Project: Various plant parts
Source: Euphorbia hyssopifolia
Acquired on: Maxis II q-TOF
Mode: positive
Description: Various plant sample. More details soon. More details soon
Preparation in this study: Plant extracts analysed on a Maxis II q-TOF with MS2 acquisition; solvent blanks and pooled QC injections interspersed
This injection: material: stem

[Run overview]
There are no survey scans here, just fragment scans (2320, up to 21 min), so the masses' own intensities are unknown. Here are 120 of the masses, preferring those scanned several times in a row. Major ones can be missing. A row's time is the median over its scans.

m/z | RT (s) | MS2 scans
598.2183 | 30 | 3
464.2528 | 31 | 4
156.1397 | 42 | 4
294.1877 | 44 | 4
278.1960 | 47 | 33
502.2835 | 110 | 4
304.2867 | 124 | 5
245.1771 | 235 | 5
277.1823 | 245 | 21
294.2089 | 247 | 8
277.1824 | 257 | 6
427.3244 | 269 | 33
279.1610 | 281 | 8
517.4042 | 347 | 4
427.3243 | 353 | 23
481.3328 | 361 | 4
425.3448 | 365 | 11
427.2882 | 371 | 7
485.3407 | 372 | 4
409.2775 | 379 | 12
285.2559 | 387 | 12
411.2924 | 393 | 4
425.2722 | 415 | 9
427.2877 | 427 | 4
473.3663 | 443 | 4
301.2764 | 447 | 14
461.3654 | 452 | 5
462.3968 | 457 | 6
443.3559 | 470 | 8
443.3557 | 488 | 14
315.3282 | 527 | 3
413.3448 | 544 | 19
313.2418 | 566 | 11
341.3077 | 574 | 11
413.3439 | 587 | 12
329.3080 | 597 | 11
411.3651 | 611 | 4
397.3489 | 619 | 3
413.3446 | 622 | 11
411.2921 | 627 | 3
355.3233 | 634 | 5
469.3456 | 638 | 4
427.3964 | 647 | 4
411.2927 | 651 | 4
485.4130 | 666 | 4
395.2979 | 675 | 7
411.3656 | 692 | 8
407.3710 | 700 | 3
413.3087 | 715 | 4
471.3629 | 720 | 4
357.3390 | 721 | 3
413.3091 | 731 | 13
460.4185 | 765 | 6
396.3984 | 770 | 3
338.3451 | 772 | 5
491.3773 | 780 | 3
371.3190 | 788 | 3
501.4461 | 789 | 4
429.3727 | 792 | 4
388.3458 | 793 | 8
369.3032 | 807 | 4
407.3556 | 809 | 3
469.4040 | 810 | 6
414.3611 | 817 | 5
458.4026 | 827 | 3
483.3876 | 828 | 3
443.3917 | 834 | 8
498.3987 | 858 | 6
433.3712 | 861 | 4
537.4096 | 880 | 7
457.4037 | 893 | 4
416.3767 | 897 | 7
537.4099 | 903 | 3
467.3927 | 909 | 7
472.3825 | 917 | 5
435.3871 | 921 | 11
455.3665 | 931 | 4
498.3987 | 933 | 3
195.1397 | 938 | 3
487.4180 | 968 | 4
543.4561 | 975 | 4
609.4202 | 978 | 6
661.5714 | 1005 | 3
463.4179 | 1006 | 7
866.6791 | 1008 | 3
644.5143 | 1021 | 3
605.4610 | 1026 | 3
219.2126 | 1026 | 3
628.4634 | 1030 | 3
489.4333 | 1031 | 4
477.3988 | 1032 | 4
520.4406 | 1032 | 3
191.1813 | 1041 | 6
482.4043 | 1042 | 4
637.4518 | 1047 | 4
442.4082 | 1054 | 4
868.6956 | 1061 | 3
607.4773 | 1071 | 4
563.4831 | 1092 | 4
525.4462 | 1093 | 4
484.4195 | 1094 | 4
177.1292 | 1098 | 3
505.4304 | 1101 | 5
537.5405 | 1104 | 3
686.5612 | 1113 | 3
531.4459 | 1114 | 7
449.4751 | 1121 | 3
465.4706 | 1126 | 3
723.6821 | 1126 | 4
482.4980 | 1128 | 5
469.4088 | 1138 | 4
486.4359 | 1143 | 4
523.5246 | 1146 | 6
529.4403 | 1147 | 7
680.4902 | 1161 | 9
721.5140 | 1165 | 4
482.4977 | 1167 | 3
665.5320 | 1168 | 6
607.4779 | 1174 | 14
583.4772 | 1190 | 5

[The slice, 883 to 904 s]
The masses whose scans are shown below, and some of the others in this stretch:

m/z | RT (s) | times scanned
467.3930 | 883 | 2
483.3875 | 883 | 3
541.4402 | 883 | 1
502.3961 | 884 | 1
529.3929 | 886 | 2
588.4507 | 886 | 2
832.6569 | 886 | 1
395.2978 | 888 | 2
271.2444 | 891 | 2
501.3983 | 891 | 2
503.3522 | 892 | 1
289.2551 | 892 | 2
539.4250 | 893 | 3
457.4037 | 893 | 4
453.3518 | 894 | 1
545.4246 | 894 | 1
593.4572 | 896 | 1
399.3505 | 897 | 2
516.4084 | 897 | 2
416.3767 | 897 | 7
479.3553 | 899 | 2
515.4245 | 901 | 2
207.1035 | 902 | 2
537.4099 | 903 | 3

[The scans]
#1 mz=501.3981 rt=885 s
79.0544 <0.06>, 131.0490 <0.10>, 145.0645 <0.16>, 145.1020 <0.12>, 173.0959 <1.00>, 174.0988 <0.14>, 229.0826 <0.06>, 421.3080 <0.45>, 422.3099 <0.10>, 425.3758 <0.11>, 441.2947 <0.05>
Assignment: Best ion formula, uncertain: C32H53O4+. This ion alone may not settle the call.
Peaks:
  79.0544 C6H7+
  131.0490 C9H7O+
  145.0645 C10H9O+
  145.1020 C11H13+
  173.0959 C12H13O+
  421.3080 C29H41O2+
  425.3758 C30H49O+

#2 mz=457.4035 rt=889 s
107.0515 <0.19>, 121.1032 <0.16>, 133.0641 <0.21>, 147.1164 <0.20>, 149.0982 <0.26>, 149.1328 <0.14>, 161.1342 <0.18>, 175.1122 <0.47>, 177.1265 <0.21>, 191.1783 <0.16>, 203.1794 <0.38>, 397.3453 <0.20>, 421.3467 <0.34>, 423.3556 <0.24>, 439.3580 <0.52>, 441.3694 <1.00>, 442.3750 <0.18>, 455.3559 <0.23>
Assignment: The ion is C26H53N2O4+. This ion alone may not settle the call.

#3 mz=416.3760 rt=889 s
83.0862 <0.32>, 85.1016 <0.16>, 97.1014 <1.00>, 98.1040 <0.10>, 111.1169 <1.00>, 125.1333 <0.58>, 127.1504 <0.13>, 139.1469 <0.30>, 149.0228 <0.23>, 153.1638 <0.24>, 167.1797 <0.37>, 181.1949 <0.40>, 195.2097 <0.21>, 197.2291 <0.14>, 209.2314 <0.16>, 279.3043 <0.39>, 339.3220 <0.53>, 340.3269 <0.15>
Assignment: C24H50NO4+; most likely C24H46O4 as [M+NH4]+. No structure assigned.
Peaks:
  83.0862 C6H11+
  85.1016 C6H13+
  97.1014 C7H13+
  111.1169 C8H15+
  125.1333 C9H17+
  153.1638 C11H21+
  167.1797 C12H23+
  181.1949 C13H25+
  279.3043 C20H39+

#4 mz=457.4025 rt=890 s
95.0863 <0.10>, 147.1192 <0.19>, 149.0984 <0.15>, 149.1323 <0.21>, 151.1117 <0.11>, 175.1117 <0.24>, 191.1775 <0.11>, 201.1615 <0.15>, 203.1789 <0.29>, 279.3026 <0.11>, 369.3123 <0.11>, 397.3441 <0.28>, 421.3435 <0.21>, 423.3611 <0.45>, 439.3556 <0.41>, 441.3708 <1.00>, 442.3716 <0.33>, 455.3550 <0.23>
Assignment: Best ion formula, uncertain: C26H53N2O4+. This ion alone may not settle the call.

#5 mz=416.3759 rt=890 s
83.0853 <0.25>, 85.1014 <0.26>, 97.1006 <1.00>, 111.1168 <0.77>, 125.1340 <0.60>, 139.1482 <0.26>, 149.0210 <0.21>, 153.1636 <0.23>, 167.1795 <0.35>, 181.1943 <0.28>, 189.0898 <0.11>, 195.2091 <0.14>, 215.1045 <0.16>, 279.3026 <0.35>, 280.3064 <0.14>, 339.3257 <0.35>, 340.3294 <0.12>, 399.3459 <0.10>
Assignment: C24H50NO4+; most likely C24H46O4 as [M+NH4]+. No structure assigned.
Peaks:
  83.0853 C6H11+
  85.1014 C6H13+
  97.1006 C7H13+
  111.1168 C8H15+
  139.1482 C10H19+
  153.1636 C11H21+
  167.1795 C12H23+
  181.1943 C13H25+
  339.3257 C22H43O2+
  399.3459 C24H47O4+

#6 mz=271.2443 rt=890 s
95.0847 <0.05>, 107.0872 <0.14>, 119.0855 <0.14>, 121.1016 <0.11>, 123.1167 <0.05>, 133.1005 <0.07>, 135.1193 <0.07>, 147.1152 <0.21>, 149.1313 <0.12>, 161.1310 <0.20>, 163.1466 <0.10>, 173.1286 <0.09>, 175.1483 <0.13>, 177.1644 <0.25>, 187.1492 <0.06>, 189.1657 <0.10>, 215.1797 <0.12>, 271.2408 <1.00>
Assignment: Best ion formula, uncertain: C20H31+. A better scan would help confirm this.

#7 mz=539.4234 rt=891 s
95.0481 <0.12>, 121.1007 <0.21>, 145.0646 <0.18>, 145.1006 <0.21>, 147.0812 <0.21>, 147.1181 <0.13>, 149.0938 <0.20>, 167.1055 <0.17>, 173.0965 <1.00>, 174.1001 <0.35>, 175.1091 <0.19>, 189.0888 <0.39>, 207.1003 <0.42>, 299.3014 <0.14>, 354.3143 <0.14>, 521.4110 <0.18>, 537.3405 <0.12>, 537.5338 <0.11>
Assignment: Fragments with one fitting formula: 145.1006 C11H13+. Formula: undetermined. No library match.

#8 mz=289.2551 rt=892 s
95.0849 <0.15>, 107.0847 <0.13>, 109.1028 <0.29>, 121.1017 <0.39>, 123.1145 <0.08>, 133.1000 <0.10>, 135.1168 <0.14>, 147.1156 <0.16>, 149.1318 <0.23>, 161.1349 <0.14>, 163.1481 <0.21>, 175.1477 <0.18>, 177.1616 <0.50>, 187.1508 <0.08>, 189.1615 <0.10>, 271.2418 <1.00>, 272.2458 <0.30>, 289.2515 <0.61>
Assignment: The ion is C20H33O+.
Peaks:
  95.0849 C7H11+
  107.0847 C8H11+
  175.1477 C13H19+
  271.2418 C20H31+
  289.2515 C20H33O+ precursor

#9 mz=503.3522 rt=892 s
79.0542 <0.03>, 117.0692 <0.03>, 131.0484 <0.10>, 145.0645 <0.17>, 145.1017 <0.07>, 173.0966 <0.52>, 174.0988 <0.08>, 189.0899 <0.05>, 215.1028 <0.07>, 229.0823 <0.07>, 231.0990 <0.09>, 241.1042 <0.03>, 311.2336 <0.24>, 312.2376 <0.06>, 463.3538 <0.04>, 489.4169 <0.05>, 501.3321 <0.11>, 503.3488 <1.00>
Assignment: Fragments with one fitting formula: 145.1017 C11H13+, 117.0692 C9H9+, 79.0542 C6H7+. Formula: undetermined. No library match.

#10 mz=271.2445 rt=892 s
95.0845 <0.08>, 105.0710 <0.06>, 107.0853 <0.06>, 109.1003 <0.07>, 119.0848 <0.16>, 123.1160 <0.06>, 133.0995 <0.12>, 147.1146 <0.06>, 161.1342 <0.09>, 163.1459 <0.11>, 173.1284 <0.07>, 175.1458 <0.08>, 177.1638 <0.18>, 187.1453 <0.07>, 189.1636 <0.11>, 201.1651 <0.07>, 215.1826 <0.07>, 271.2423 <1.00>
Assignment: Best ion formula, uncertain: C20H31+. A better scan would help confirm this.

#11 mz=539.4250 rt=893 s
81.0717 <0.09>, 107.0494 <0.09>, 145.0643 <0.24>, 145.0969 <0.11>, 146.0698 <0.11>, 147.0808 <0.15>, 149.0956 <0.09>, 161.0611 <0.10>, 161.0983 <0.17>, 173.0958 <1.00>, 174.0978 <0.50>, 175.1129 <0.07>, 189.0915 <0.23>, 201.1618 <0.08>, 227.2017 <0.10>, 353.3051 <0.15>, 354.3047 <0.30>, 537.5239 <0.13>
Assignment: Fragments with one fitting formula: 145.0969 C6H13N2O2+, 107.0494 C7H7O+. Formula: undetermined. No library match.

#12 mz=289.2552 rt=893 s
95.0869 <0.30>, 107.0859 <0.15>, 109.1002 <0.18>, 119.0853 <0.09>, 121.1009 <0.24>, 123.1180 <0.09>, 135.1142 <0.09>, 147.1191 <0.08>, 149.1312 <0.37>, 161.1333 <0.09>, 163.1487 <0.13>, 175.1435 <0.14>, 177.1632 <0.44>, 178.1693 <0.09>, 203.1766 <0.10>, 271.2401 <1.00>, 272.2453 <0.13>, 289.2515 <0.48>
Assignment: The ion is C20H33O+. A better scan would help confirm this.

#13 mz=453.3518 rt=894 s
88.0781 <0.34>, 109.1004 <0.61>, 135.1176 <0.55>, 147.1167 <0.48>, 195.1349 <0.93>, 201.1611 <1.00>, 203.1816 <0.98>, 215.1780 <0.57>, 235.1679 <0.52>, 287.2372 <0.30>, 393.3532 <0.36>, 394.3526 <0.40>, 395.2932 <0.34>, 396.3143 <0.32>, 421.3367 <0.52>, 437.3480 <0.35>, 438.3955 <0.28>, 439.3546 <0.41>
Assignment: Fragments with one fitting formula: 109.1004 C8H13+. Formula: undetermined. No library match.

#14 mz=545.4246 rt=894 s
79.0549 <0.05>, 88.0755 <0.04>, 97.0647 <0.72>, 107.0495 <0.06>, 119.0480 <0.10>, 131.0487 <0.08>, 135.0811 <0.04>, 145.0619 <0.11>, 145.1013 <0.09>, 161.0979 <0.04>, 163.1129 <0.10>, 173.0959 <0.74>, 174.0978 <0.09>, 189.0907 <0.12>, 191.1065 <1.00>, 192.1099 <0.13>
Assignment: Fragments with one fitting formula: 145.1013 C11H13+, 107.0495 C7H7O+, 97.0647 C6H9O+. Formula: undetermined. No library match.

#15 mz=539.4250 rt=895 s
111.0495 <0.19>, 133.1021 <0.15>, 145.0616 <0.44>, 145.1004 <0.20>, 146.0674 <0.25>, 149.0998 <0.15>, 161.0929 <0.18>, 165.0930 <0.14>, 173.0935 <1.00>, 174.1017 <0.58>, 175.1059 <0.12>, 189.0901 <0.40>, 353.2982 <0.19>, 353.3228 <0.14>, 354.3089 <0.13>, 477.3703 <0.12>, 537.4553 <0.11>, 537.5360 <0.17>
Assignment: Fragments with one fitting formula: 174.1017 C10H12N3+, 145.1004 C11H13+. Formula: undetermined. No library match.

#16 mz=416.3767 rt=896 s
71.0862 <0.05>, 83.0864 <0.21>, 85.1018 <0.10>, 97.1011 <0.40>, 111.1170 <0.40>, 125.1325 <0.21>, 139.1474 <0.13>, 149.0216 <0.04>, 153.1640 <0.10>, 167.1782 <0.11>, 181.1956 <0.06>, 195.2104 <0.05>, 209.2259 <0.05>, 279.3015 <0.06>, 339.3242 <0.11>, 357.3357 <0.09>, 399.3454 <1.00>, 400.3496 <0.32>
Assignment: C24H50NO4+; most likely C24H46O4 as [M+NH4]+. No structure assigned.
Peaks:
  71.0862 C5H11+
  83.0864 C6H11+
  85.1018 C6H13+
  97.1011 C7H13+
  111.1170 C8H15+
  125.1325 C9H17+
  139.1474 C10H19+
  153.1640 C11H21+
  181.1956 C13H25+
  195.2104 C14H27+
  209.2259 C15H29+
  339.3242 C22H43O2+
  357.3357 C22H45O3+
  399.3454 C24H47O4+

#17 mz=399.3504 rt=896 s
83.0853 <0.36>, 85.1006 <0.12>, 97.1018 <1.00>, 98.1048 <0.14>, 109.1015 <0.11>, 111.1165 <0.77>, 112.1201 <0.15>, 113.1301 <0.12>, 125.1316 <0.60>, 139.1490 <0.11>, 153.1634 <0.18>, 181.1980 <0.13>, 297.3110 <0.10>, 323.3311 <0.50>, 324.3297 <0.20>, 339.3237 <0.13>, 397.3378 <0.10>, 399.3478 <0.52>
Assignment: Elutes with scan 3, and the two masses fit one molecule, C24H46O4, as [M+NH4]+ there and [M+H]+ here. The ion is then C24H47O4+.
Peaks:
  83.0853 C6H11+
  85.1006 C6H13+
  97.1018 C7H13+
  109.1015 C8H13+
  111.1165 C8H15+
  125.1316 C9H17+
  139.1490 C10H19+
  153.1634 C11H21+
  323.3311 C22H43O+
  399.3478 C24H47O4+ precursor

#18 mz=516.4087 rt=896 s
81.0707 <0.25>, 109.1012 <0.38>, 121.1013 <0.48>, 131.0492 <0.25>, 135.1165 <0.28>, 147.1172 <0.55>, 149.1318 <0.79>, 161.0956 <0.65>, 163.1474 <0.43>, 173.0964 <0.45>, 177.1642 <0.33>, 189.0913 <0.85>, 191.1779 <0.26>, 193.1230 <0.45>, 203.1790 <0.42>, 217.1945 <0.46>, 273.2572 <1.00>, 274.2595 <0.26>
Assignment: C32H54NO4+; most likely C32H50O4 as [M+NH4]+. No structure assigned.
Peaks:
  81.0707 C6H9+
  109.1012 C8H13+
  131.0492 C9H7O+
  161.0956 C11H13O+
  173.0964 C12H13O+
  177.1642 C13H21+
  189.0913 C12H13O2+
  193.1230 C12H17O2+
  217.1945 C16H25+
  273.2572 C20H33+

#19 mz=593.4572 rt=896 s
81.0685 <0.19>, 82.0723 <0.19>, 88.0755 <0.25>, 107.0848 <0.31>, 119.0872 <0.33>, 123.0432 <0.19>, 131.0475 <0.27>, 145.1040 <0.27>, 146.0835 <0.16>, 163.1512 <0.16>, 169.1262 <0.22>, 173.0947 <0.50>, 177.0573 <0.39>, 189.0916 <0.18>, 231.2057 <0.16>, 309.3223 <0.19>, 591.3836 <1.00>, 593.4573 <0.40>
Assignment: Fragments with one fitting formula: 107.0848 C8H11+, 88.0755 C4H10NO+. Formula: undetermined. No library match.

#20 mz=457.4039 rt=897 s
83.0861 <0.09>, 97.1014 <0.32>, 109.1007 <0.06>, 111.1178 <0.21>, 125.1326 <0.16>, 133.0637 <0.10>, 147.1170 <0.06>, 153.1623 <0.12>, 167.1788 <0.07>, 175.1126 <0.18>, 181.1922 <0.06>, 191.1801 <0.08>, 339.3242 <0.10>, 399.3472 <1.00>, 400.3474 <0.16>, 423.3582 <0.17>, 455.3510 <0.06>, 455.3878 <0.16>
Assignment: The ion is C26H53N2O4+. This ion alone may not settle the call.
Peaks:
  83.0861 C6H11+
  97.1014 C7H13+
  109.1007 C8H13+
  125.1326 C9H17+
  167.1788 C12H23+
  175.1126 C12H15O+
  191.1801 C14H23+
  339.3242 C22H43O2+
  399.3472 C24H47O4+
  423.3582 C25H47N2O3+

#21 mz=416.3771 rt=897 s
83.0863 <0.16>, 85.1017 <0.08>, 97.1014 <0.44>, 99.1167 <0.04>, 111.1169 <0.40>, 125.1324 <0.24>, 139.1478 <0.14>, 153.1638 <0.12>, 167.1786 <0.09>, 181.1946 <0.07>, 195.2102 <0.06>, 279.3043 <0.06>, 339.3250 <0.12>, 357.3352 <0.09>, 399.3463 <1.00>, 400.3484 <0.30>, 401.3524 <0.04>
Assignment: C24H50NO4+; most likely C24H46O4 as [M+NH4]+. No structure assigned.
Peaks:
  83.0863 C6H11+
  85.1017 C6H13+
  97.1014 C7H13+
  99.1167 C7H15+
  111.1169 C8H15+
  125.1324 C9H17+
  139.1478 C10H19+
  153.1638 C11H21+
  167.1786 C12H23+
  181.1946 C13H25+
  195.2102 C14H27+
  279.3043 C20H39+
  339.3250 C22H43O2+
  357.3352 C22H45O3+
  399.3463 C24H47O4+

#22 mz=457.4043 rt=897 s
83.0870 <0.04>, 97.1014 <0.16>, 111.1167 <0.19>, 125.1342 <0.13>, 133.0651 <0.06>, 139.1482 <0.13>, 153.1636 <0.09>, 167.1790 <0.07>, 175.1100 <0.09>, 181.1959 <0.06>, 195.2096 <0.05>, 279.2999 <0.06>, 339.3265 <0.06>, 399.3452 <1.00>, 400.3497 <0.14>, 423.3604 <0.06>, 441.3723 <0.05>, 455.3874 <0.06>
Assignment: Best ion formula, uncertain: C26H53N2O4+. This ion alone may not settle the call.
Peaks:
  97.1014 C7H13+
  111.1167 C8H15+
  133.0651 C9H9O+
  139.1482 C10H19+
  153.1636 C11H21+
  167.1790 C12H23+
  181.1959 C13H25+
  339.3265 C22H43O2+
  399.3452 C24H47O4+

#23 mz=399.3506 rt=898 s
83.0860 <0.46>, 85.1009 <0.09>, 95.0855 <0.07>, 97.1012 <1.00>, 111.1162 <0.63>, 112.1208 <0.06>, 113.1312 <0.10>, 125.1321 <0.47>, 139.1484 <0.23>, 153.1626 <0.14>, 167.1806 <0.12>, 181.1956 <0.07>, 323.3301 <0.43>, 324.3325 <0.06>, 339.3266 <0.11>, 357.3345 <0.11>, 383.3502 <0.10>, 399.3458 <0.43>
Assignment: Elutes with scan 3, and the two masses fit one molecule, C24H46O4, as [M+NH4]+ there and [M+H]+ here. The ion is then C24H47O4+.
Peaks:
  83.0860 C6H11+
  85.1009 C6H13+
  95.0855 C7H11+
  97.1012 C7H13+
  111.1162 C8H15+
  125.1321 C9H17+
  139.1484 C10H19+
  181.1956 C13H25+
  323.3301 C22H43O+
  339.3266 C22H43O2+
  357.3345 C22H45O3+
  399.3458 C24H47O4+ precursor

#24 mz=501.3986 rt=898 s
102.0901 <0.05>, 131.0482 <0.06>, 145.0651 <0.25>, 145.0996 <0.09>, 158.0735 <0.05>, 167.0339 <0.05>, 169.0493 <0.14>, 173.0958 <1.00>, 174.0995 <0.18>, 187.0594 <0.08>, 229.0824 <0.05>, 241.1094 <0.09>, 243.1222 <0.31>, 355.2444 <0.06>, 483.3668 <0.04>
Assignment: The ion is C32H53O4+. A better scan would help confirm this.
Peaks:
  131.0482 C9H7O+
  145.0651 C10H9O+
  167.0339 C8H7O4+
  169.0493 C8H9O4+
  173.0958 C12H13O+

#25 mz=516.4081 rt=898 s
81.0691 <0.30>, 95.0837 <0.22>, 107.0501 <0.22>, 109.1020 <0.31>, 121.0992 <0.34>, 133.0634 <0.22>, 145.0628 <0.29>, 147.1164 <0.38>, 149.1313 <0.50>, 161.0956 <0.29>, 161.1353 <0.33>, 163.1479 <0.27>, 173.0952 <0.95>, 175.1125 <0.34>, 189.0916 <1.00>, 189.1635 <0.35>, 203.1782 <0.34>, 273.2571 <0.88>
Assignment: C32H54NO4+; most likely C32H50O4 as [M+NH4]+. No structure assigned.
Peaks:
  81.0691 C6H9+
  107.0501 C7H7O+
  109.1020 C8H13+
  161.0956 C11H13O+
  173.0952 C12H13O+
  175.1125 C12H15O+
  189.0916 C12H13O2+
  189.1635 C14H21+
  273.2571 C20H33+

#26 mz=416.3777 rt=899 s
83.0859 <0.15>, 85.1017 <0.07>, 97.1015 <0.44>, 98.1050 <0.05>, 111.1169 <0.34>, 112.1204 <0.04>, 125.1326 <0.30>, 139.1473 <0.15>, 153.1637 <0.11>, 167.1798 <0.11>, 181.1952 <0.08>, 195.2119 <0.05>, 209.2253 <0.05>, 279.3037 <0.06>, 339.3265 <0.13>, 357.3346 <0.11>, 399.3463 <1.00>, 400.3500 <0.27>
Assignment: C24H50NO4+; most likely C24H46O4 as [M+NH4]+. No structure assigned.
Peaks:
  83.0859 C6H11+
  85.1017 C6H13+
  97.1015 C7H13+
  111.1169 C8H15+
  125.1326 C9H17+
  139.1473 C10H19+
  153.1637 C11H21+
  167.1798 C12H23+
  181.1952 C13H25+
  209.2253 C15H29+
  279.3037 C20H39+
  339.3265 C22H43O2+
  357.3346 C22H45O3+
  399.3463 C24H47O4+

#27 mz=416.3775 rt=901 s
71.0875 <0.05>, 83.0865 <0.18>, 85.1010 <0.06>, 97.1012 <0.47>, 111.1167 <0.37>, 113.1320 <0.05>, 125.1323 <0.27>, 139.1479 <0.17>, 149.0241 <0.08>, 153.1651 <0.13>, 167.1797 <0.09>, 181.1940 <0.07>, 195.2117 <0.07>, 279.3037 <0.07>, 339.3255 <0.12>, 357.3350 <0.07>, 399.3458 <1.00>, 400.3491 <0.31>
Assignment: C24H50NO4+; most likely C24H46O4 as [M+NH4]+. No structure assigned.
Peaks:
  85.1010 C6H13+
  97.1012 C7H13+
  111.1167 C8H15+
  113.1320 C8H17+
  125.1323 C9H17+
  139.1479 C10H19+
  167.1797 C12H23+
  195.2117 C14H27+
  279.3037 C20H39+
  339.3255 C22H43O2+
  357.3350 C22H45O3+
  399.3458 C24H47O4+

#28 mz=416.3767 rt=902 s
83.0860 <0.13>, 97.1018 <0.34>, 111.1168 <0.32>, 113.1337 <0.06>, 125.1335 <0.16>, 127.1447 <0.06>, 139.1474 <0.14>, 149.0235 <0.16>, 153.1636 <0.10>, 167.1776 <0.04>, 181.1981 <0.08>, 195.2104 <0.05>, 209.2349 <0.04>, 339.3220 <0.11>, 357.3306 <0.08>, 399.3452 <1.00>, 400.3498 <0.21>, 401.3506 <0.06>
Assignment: C24H50NO4+; most likely C24H46O4 as [M+NH4]+. No structure assigned.
Peaks:
  83.0860 C6H11+
  97.1018 C7H13+
  111.1168 C8H15+
  139.1474 C10H19+
  153.1636 C11H21+
  195.2104 C14H27+
  399.3452 C24H47O4+

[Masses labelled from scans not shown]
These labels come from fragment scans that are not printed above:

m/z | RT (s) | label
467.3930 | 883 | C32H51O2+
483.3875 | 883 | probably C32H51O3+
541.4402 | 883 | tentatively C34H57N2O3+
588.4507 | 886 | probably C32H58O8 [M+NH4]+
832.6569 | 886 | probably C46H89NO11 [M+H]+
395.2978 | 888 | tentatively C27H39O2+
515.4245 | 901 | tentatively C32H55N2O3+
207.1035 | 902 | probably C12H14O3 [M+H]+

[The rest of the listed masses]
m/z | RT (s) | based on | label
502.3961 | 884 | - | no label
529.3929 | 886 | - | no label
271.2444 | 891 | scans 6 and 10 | tentatively C20H31+
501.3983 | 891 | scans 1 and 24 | tentatively C32H53O4+
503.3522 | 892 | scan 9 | no label
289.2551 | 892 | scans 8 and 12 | C20H33O+
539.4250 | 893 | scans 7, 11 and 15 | no label
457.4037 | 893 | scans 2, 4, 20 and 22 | probably C26H53N2O4+
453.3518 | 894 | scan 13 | no label
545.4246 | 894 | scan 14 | no label
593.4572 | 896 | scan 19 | no label
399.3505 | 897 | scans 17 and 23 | probably C24H46O4 [M+H]+
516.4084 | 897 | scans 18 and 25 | probably C32H50O4 [M+NH4]+
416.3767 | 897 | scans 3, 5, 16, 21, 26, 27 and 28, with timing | probably [M+NH4]+ of the molecule that gives 399.3505 (C24H46O4)
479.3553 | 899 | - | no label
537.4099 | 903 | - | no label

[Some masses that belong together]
- At 897 s, 2 masses probably come from one molecule, C24H46O4: 399.3505 [M+H]+ and 416.3767 [M+NH4]+.